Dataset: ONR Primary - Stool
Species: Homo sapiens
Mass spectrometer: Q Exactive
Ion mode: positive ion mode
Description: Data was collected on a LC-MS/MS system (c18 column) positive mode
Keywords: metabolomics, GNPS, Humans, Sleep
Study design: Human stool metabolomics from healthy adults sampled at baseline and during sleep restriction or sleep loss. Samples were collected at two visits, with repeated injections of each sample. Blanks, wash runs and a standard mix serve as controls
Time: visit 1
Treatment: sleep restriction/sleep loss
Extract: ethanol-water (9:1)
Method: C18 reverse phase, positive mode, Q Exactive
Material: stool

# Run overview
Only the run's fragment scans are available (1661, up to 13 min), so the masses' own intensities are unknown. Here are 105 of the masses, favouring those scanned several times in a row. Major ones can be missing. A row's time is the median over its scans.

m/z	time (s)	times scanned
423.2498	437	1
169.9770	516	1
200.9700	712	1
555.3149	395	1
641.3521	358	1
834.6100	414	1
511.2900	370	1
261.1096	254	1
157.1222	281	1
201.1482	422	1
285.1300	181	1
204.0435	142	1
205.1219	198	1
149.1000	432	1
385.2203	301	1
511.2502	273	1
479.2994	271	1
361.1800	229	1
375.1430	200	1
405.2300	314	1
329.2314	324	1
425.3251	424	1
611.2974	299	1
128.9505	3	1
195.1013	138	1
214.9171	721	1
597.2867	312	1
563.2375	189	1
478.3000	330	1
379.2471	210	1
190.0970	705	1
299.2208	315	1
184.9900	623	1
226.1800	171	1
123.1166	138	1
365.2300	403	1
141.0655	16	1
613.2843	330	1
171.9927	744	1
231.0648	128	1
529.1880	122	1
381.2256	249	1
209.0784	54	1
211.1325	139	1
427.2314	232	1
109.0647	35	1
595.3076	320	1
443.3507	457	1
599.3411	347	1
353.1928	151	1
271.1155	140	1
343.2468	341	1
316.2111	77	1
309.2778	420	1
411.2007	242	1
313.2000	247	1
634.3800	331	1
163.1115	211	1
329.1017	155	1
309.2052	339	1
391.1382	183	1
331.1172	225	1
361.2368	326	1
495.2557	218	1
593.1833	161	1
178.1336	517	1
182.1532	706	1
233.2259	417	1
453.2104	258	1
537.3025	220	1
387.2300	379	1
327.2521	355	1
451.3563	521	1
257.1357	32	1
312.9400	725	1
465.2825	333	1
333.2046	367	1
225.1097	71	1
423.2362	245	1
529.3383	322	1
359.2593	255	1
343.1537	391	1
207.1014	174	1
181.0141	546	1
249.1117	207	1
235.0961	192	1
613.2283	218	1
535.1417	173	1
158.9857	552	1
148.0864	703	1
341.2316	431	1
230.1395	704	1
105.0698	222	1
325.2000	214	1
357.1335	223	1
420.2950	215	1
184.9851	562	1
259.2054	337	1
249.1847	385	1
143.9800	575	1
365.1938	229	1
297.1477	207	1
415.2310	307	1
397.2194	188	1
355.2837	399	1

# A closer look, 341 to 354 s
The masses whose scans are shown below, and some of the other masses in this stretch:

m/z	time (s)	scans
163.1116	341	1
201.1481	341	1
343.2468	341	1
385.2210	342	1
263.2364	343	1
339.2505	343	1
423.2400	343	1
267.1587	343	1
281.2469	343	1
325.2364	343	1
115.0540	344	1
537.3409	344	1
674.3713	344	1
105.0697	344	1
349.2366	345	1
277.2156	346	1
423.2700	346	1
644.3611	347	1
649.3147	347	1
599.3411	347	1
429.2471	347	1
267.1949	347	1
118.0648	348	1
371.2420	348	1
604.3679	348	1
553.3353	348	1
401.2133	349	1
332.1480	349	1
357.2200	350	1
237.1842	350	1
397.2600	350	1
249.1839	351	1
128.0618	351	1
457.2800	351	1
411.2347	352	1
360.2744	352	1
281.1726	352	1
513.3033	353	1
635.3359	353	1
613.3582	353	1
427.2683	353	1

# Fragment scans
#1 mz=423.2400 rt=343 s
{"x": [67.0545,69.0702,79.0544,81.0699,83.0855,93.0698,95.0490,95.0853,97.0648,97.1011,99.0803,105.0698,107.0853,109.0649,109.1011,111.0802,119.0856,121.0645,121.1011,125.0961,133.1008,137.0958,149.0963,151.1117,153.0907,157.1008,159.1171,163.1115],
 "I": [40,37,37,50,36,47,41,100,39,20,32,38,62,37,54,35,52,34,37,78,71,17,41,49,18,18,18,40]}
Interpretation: Formula candidates: C20H39O7S+ 0.81. The first would be C20H38O7S as [M+H]+. Assuming C20H39O7S+: assigned ions: 163.1115 C11H15O+, 159.1171 C12H15+, 157.1008 C12H13+, 153.0907 C9H13O2+, 151.1117 C10H15O+, 149.0963 C10H13O+, 137.0958 C9H13O+, 121.0645 C8H9O+, 119.0856 C9H11+, 111.0802 C7H11O+, 109.1011 C8H13+, 109.0649 C7H9O+, 107.0853 C8H11+, 105.0698 C8H9+, 99.0803 C6H11O+, 97.1011 C7H13+, 97.0648 C6H9O+, 95.0853 C7H11+, 95.0490 C6H7O+, 93.0698 C7H9+, 83.0855 C6H11+, 81.0699 C6H9+, 79.0544 C6H7+, 69.0702 C5H9+, 67.0545 C5H7+.

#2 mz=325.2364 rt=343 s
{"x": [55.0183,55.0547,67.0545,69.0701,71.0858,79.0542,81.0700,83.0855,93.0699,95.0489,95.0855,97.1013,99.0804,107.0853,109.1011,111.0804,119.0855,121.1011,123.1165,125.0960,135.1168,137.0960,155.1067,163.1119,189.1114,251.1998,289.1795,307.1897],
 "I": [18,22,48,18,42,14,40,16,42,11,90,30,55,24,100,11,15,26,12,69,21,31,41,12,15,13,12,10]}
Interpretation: Composition C19H33O4+; not identified further. Confidence 0.99.
Annotated peaks:
  55.0183 C3H3O+
  55.0547 C4H7+
  67.0545 C5H7+
  69.0701 C5H9+
  71.0858 C5H11+
  79.0542 C6H7+
  81.0700 C6H9+
  83.0855 C6H11+
  93.0699 C7H9+
  95.0489 C6H7O+
  95.0855 C7H11+
  97.1013 C7H13+
  99.0804 C6H11O+
  107.0853 C8H11+
  109.1011 C8H13+
  111.0804 C7H11O+
  119.0855 C9H11+
  123.1165 C9H15+
  135.1168 C10H15+
  137.0960 C9H13O+
  155.1067 C9H15O2+
  163.1119 C11H15O+
  189.1114 C9H17O4+
  251.1998 C16H27O2+

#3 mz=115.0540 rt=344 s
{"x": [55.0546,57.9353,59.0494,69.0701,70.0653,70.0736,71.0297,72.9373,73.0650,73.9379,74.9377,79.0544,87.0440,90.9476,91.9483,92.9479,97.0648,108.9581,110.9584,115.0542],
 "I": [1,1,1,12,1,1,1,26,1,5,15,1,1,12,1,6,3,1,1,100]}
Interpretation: Ion formula probably C9H7+. Another ion of the same compound would help confirm this.

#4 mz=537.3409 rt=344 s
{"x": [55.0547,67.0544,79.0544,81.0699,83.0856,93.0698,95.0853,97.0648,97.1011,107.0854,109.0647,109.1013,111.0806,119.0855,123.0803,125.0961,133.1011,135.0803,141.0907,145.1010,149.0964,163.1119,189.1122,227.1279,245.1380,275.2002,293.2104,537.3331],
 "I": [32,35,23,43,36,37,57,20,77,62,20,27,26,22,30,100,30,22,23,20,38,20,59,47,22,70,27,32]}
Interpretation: Composition C30H49O8+; not identified further. This scan alone may not settle the call. Confidence 0.91.
Annotated peaks:
  55.0547 C4H7+
  67.0544 C5H7+
  79.0544 C6H7+
  81.0699 C6H9+
  83.0856 C6H11+
  93.0698 C7H9+
  95.0853 C7H11+
  97.0648 C6H9O+
  97.1011 C7H13+
  107.0854 C8H11+
  109.0647 C7H9O+
  109.1013 C8H13+
  111.0806 C7H11O+
  119.0855 C9H11+
  141.0907 C8H13O2+
  145.1010 C11H13+
  149.0964 C10H13O+
  163.1119 C11H15O+
  189.1122 C9H17O4+
  227.1279 C12H19O4+
  245.1380 C12H21O5+
  275.2002 C18H27O2+
  293.2104 C18H29O3+

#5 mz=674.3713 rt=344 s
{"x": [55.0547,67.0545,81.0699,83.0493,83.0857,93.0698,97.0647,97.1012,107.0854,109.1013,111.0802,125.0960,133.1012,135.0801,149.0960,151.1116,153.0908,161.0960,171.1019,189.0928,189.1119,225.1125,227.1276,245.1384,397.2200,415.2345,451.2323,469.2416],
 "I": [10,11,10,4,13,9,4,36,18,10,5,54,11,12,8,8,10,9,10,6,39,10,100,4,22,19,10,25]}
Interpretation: Low-mass fragments fit 171.1019 C9H15O3+, 151.1116 C10H15O+, 149.0960 C10H13O+, 109.1013 C8H13+, 107.0854 C8H11+, 97.1012 C7H13+, 93.0698 C7H9+, 83.0857 C6H11+, 81.0699 C6H9+, 67.0545 C5H7+.

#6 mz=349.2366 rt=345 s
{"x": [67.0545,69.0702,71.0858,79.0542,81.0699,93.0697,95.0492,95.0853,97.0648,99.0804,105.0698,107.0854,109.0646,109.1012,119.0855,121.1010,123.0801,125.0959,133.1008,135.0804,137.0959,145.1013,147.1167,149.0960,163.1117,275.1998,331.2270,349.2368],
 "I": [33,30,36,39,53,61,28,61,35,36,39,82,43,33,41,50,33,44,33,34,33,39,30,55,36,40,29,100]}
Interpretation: Composition C21H33O4+; not identified further. This scan alone may not settle the call. Confidence 0.98.
Ranked candidates for C21H32O4 [M+H]+:
  Alfadolone, CC12CC(=O)C3C(CCC4CC(O)CCC43C)C1CCC2C(=O)CO: 0.12
  none of these: 0.88
Annotated peaks:
  67.0545 C5H7+
  69.0702 C5H9+
  71.0858 C5H11+
  79.0542 C6H7+
  81.0699 C6H9+
  93.0697 C7H9+
  95.0492 C6H7O+
  95.0853 C7H11+
  97.0648 C6H9O+
  99.0804 C6H11O+
  105.0698 C8H9+
  107.0854 C8H11+
  109.0646 C7H9O+
  109.1012 C8H13+
  119.0855 C9H11+
  137.0959 C9H13O+
  145.1013 C11H13+
  147.1167 C11H15+
  149.0960 C10H13O+
  163.1117 C11H15O+
  275.1998 C18H27O2+
  331.2270 C21H31O3+
  349.2368 precursor

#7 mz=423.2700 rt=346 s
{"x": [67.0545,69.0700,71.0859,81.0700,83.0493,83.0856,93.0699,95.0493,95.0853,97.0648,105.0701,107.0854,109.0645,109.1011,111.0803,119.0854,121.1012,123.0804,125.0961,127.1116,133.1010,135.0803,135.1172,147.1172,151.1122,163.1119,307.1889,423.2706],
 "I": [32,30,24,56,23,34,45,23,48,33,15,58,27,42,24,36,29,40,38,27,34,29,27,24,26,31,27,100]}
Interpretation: Low-mass fragments fit 163.1119 C11H15O+, 147.1172 C11H15+, 135.1172 C10H15+, 127.1116 C8H15O+, 119.0854 C9H11+, 111.0803 C7H11O+, 109.1011 C8H13+, 109.0645 C7H9O+, 107.0854 C8H11+, 105.0701 C8H9+, 97.0648 C6H9O+, 95.0853 C7H11+, 95.0493 C6H7O+, 93.0699 C7H9+, 83.0856 C6H11+, 83.0493 C5H7O+, 81.0700 C6H9+, 71.0859 C5H11+, 69.0700 C5H9+, 67.0545 C5H7+. Formula candidates: C19H39N2O8+ 0.13.

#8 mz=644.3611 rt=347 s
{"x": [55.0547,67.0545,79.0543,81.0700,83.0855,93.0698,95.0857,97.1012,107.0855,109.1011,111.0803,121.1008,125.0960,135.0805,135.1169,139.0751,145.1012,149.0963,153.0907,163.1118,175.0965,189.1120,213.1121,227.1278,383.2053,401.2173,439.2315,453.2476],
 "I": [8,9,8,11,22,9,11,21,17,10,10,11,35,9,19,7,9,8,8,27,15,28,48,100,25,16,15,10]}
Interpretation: Low-mass fragments fit 163.1118 C11H15O+, 149.0963 C10H13O+, 145.1012 C11H13+, 135.1169 C10H15+, 111.0803 C7H11O+, 109.1011 C8H13+, 107.0855 C8H11+, 97.1012 C7H13+, 95.0857 C7H11+, 93.0698 C7H9+, 83.0855 C6H11+, 81.0700 C6H9+, 79.0543 C6H7+, 67.0545 C5H7+, 55.0547 C4H7+. Formula candidates: C32H54NO12+ 0.18.

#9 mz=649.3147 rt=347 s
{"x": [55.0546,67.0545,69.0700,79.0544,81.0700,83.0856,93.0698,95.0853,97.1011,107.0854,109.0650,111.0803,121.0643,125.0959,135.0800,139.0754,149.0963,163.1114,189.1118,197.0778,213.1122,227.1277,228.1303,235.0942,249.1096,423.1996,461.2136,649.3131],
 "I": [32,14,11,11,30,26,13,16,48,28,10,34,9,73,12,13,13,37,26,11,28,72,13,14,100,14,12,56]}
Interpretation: Low-mass fragments fit 163.1114 C11H15O+, 149.0963 C10H13O+, 139.0754 C8H11O2+, 121.0643 C8H9O+, 111.0803 C7H11O+, 109.0650 C7H9O+, 107.0854 C8H11+, 97.1011 C7H13+, 95.0853 C7H11+, 93.0698 C7H9+, 83.0856 C6H11+, 81.0700 C6H9+, 79.0544 C6H7+, 69.0700 C5H9+, 67.0545 C5H7+, 55.0546 C4H7+.

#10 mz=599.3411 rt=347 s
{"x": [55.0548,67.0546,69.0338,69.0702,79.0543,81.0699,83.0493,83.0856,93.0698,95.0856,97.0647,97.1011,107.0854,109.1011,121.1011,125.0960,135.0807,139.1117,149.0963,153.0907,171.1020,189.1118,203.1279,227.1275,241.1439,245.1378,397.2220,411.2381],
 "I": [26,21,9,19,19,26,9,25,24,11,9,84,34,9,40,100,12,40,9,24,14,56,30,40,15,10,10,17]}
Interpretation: Ion formula probably C31H51O11+. Confidence 0.61.
Annotated peaks:
  55.0548 C4H7+
  67.0546 C5H7+
  69.0338 C4H5O+
  69.0702 C5H9+
  79.0543 C6H7+
  81.0699 C6H9+
  83.0493 C5H7O+
  83.0856 C6H11+
  93.0698 C7H9+
  95.0856 C7H11+
  97.0647 C6H9O+
  97.1011 C7H13+
  107.0854 C8H11+
  109.1011 C8H13+
  139.1117 C9H15O+
  149.0963 C10H13O+
  153.0907 C9H13O2+
  171.1020 C9H15O3+
  189.1118 C9H17O4+
  203.1279 C10H19O4+
  227.1275 C12H19O4+
  241.1439 C13H21O4+
  245.1378 C12H21O5+
  397.2220 C21H33O7+
  411.2381 C22H35O7+

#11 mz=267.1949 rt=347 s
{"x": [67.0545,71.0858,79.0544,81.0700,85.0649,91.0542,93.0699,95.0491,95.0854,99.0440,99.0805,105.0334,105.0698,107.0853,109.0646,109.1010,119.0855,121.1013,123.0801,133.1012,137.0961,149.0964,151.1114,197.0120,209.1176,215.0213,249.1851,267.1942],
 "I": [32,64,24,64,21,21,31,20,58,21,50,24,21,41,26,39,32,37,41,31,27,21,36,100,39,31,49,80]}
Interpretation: Ion formula probably C16H27O3+. Confidence 0.78.
Annotated peaks:
  67.0545 C5H7+
  71.0858 C5H11+
  79.0544 C6H7+
  81.0700 C6H9+
  85.0649 C5H9O+
  91.0542 C7H7+
  93.0699 C7H9+
  95.0491 C6H7O+
  95.0854 C7H11+
  99.0440 C5H7O2+
  99.0805 C6H11O+
  105.0334 C7H5O+
  105.0698 C8H9+
  107.0853 C8H11+
  109.0646 C7H9O+
  109.1010 C8H13+
  119.0855 C9H11+
  137.0961 C9H13O+
  149.0964 C10H13O+
  151.1114 C10H15O+
  209.1176 C12H17O3+
  249.1851 C16H25O2+
  267.1942 precursor

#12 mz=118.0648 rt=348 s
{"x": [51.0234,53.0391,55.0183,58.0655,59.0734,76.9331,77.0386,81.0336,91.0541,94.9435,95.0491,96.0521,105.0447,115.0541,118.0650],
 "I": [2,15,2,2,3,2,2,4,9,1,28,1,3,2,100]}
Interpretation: Ion formula probably C8H8N+.

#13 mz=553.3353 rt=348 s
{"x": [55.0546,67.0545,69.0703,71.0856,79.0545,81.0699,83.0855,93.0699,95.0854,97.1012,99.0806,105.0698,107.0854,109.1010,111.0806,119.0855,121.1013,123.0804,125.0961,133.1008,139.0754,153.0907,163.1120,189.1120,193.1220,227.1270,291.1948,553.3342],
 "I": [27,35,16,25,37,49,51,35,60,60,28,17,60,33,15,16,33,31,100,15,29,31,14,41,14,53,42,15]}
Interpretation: Formula candidates: C30H49O9+ 0.51. Assuming C30H49O9+: assigned product ions: 291.1948 C18H27O3+, 227.1270 C12H19O4+, 193.1220 C12H17O2+, 189.1120 C9H17O4+, 163.1120 C11H15O+, 153.0907 C9H13O2+, 139.0754 C8H11O2+, 119.0855 C9H11+, 111.0806 C7H11O+, 109.1010 C8H13+, 107.0854 C8H11+, 105.0698 C8H9+, 99.0806 C6H11O+, 97.1012 C7H13+, 95.0854 C7H11+, 93.0699 C7H9+, 83.0855 C6H11+, 81.0699 C6H9+, 79.0545 C6H7+, 71.0856 C5H11+, 69.0703 C5H9+, 67.0545 C5H7+, 55.0546 C4H7+.

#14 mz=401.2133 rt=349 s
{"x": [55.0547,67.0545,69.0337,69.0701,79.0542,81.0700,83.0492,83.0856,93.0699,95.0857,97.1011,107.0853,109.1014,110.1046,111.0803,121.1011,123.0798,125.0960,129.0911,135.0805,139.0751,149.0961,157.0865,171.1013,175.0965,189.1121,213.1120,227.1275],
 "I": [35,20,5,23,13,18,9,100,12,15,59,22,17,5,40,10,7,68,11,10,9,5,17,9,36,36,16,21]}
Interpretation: Ion formula probably C18H34NaO8+. Another ion of the same compound would help confirm this. Confidence 0.90.
Annotated peaks:
  55.0547 C4H7+
  67.0545 C5H7+
  69.0337 C4H5O+
  69.0701 C5H9+
  79.0542 C6H7+
  81.0700 C6H9+
  83.0492 C5H7O+
  83.0856 C6H11+
  93.0699 C7H9+
  95.0857 C7H11+
  97.1011 C7H13+
  107.0853 C8H11+
  109.1014 C8H13+
  111.0803 C7H11O+
  129.0911 C7H13O2+
  139.0751 C8H11O2+
  149.0961 C10H13O+
  157.0865 C8H13O3+
  171.1013 C9H15O3+
  175.0965 C8H15O4+
  189.1121 C9H17O4+
  213.1120 C11H17O4+
  227.1275 C12H19O4+

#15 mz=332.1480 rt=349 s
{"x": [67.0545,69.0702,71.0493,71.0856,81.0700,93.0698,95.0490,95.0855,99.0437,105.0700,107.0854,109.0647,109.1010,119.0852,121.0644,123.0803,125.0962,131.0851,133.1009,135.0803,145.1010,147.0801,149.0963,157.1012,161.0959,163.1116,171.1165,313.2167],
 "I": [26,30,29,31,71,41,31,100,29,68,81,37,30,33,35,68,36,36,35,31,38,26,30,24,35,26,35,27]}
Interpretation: Ion formula probably C18H22NO5+. This scan alone may not settle the call. Confidence 0.79.
Annotated peaks:
  67.0545 C5H7+
  69.0702 C5H9+
  71.0493 C4H7O+
  71.0856 C5H11+
  81.0700 C6H9+
  93.0698 C7H9+
  95.0490 C6H7O+
  95.0855 C7H11+
  99.0437 C5H7O2+
  105.0700 C8H9+
  107.0854 C8H11+
  109.0647 C7H9O+
  109.1010 C8H13+
  119.0852 C9H11+
  121.0644 C8H9O+
  131.0851 C10H11+
  145.1010 C11H13+
  147.0801 C10H11O+
  149.0963 C10H13O+
  157.1012 C12H13+
  161.0959 C11H13O+
  163.1116 C11H15O+
  171.1165 C13H15+

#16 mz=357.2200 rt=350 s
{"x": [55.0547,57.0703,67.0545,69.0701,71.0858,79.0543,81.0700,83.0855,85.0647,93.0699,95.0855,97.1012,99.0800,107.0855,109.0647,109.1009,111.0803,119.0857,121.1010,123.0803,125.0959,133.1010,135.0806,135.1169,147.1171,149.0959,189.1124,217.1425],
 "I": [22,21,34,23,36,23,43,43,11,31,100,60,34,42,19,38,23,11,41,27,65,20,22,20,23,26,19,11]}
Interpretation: Formula candidates: C26H29O+ 0.65; C18H33N2O3S+ 0.14. Assuming C26H29O+: assigned product ions: 149.0959 C10H13O+, 147.1171 C11H15+, 135.1169 C10H15+, 119.0857 C9H11+, 111.0803 C7H11O+, 109.1009 C8H13+, 109.0647 C7H9O+, 107.0855 C8H11+, 99.0800 C6H11O+, 97.1012 C7H13+, 95.0855 C7H11+, 93.0699 C7H9+, 85.0647 C5H9O+, 83.0855 C6H11+, 81.0700 C6H9+, 79.0543 C6H7+, 71.0858 C5H11+, 69.0701 C5H9+, 67.0545 C5H7+, 57.0703 C4H9+, 55.0547 C4H7+.

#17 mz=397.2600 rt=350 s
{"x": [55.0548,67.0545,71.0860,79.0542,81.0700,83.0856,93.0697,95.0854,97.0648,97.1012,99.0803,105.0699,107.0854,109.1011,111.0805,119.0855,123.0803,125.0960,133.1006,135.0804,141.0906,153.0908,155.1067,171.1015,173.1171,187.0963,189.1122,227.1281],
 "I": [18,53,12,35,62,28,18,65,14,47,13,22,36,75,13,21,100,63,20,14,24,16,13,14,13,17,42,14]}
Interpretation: Low-mass fragments fit 173.1171 C9H17O3+, 171.1015 C9H15O3+, 155.1067 C9H15O2+, 141.0906 C8H13O2+, 119.0855 C9H11+, 111.0805 C7H11O+, 109.1011 C8H13+, 107.0854 C8H11+, 105.0699 C8H9+, 99.0803 C6H11O+, 97.1012 C7H13+, 97.0648 C6H9O+, 95.0854 C7H11+, 93.0697 C7H9+, 83.0856 C6H11+, 81.0700 C6H9+, 79.0542 C6H7+, 71.0860 C5H11+, 67.0545 C5H7+. Formula candidates: C19H41O6S+ 0.11.

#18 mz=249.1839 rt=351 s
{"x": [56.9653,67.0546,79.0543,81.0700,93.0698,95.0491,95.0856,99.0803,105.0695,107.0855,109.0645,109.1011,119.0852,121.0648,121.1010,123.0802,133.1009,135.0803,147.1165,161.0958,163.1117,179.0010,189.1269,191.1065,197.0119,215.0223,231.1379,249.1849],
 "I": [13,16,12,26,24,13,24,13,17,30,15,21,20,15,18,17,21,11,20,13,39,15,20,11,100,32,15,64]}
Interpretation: Ion formula probably C16H25O2+. Confidence 0.64.
Annotated peaks:
  67.0546 C5H7+
  79.0543 C6H7+
  81.0700 C6H9+
  93.0698 C7H9+
  95.0491 C6H7O+
  95.0856 C7H11+
  99.0803 C6H11O+
  105.0695 C8H9+
  107.0855 C8H11+
  109.0645 C7H9O+
  109.1011 C8H13+
  119.0852 C9H11+
  121.0648 C8H9O+
  147.1165 C11H15+
  161.0958 C11H13O+
  163.1117 C11H15O+
  189.1269 C13H17O+
  191.1065 C12H15O2+
  249.1849 precursor

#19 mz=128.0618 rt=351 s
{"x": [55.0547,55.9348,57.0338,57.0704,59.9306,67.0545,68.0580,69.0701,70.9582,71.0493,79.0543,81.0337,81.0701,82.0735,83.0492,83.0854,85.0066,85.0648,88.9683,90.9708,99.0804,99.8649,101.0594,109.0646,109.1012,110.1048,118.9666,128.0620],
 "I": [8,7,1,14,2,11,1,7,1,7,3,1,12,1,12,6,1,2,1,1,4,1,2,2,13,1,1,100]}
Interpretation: Low-mass fragments fit 67.0545 C5H7+.

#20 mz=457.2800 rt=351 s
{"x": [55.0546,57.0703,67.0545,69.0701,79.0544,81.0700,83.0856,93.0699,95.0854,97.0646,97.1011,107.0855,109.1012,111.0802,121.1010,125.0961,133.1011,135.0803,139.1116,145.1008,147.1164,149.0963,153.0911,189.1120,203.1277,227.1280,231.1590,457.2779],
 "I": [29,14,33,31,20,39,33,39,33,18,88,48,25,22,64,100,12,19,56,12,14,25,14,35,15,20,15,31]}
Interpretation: Ion formula probably C24H41O8+. Confidence 0.63.
Annotated peaks:
  55.0546 C4H7+
  57.0703 C4H9+
  67.0545 C5H7+
  69.0701 C5H9+
  79.0544 C6H7+
  81.0700 C6H9+
  83.0856 C6H11+
  93.0699 C7H9+
  95.0854 C7H11+
  97.0646 C6H9O+
  97.1011 C7H13+
  107.0855 C8H11+
  109.1012 C8H13+
  111.0802 C7H11O+
  139.1116 C9H15O+
  145.1008 C11H13+
  147.1164 C11H15+
  149.0963 C10H13O+
  153.0911 C9H13O2+
  189.1120 C9H17O4+
  203.1277 C10H19O4+
  227.1280 C12H19O4+
  231.1590 C12H23O4+
  457.2779 precursor

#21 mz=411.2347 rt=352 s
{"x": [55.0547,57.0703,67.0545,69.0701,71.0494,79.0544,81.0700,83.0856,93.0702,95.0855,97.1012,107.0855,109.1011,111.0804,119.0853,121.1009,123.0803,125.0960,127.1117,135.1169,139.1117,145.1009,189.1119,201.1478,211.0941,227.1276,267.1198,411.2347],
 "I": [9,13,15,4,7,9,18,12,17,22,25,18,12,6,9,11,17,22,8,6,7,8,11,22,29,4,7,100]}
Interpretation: Ion formula probably C20H36NaO7+.
Annotated peaks:
  55.0547 C4H7+
  57.0703 C4H9+
  67.0545 C5H7+
  69.0701 C5H9+
  71.0494 C4H7O+
  79.0544 C6H7+
  81.0700 C6H9+
  83.0856 C6H11+
  93.0702 C7H9+
  95.0855 C7H11+
  97.1012 C7H13+
  107.0855 C8H11+
  109.1011 C8H13+
  111.0804 C7H11O+
  119.0853 C9H11+
  127.1117 C8H15O+
  135.1169 C10H15+
  139.1117 C9H15O+
  145.1009 C11H13+
  189.1119 C9H17O4+
  201.1478 C11H21O3+
  211.0941 C9H16NaO4+
  227.1276 C12H19O4+
  267.1198 C12H20NaO5+
  411.2347 precursor

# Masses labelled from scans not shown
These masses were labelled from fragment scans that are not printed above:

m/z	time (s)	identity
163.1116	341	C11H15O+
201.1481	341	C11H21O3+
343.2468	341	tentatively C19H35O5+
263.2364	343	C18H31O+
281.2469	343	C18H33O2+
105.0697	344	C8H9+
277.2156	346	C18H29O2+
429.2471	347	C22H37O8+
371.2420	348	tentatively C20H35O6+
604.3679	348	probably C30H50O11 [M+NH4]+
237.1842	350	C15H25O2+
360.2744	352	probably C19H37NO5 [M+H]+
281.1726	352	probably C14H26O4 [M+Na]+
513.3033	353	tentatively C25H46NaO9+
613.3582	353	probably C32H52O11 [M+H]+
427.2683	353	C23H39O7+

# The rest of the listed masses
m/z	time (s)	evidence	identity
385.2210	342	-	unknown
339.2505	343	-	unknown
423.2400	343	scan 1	unknown
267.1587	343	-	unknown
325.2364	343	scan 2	C19H33O4+
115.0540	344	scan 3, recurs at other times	tentatively C9H7+ (perhaps background, or a peak's tail)
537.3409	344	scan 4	probably C30H49O8+
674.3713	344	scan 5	unknown
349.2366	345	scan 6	probably C21H33O4+
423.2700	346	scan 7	unknown
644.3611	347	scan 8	unknown
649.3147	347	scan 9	unknown
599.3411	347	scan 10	tentatively C31H51O11+
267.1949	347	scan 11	tentatively C16H27O3+
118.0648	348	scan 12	tentatively C8H8N+
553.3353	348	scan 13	unknown
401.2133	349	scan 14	tentatively C18H34NaO8+
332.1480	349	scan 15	tentatively C18H22NO5+
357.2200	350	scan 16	unknown
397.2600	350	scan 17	unknown
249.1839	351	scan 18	tentatively C16H25O2+
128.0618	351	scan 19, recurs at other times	unknown (perhaps background, or a peak's tail)
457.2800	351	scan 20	tentatively C24H41O8+
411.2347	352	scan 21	tentatively C20H36NaO7+
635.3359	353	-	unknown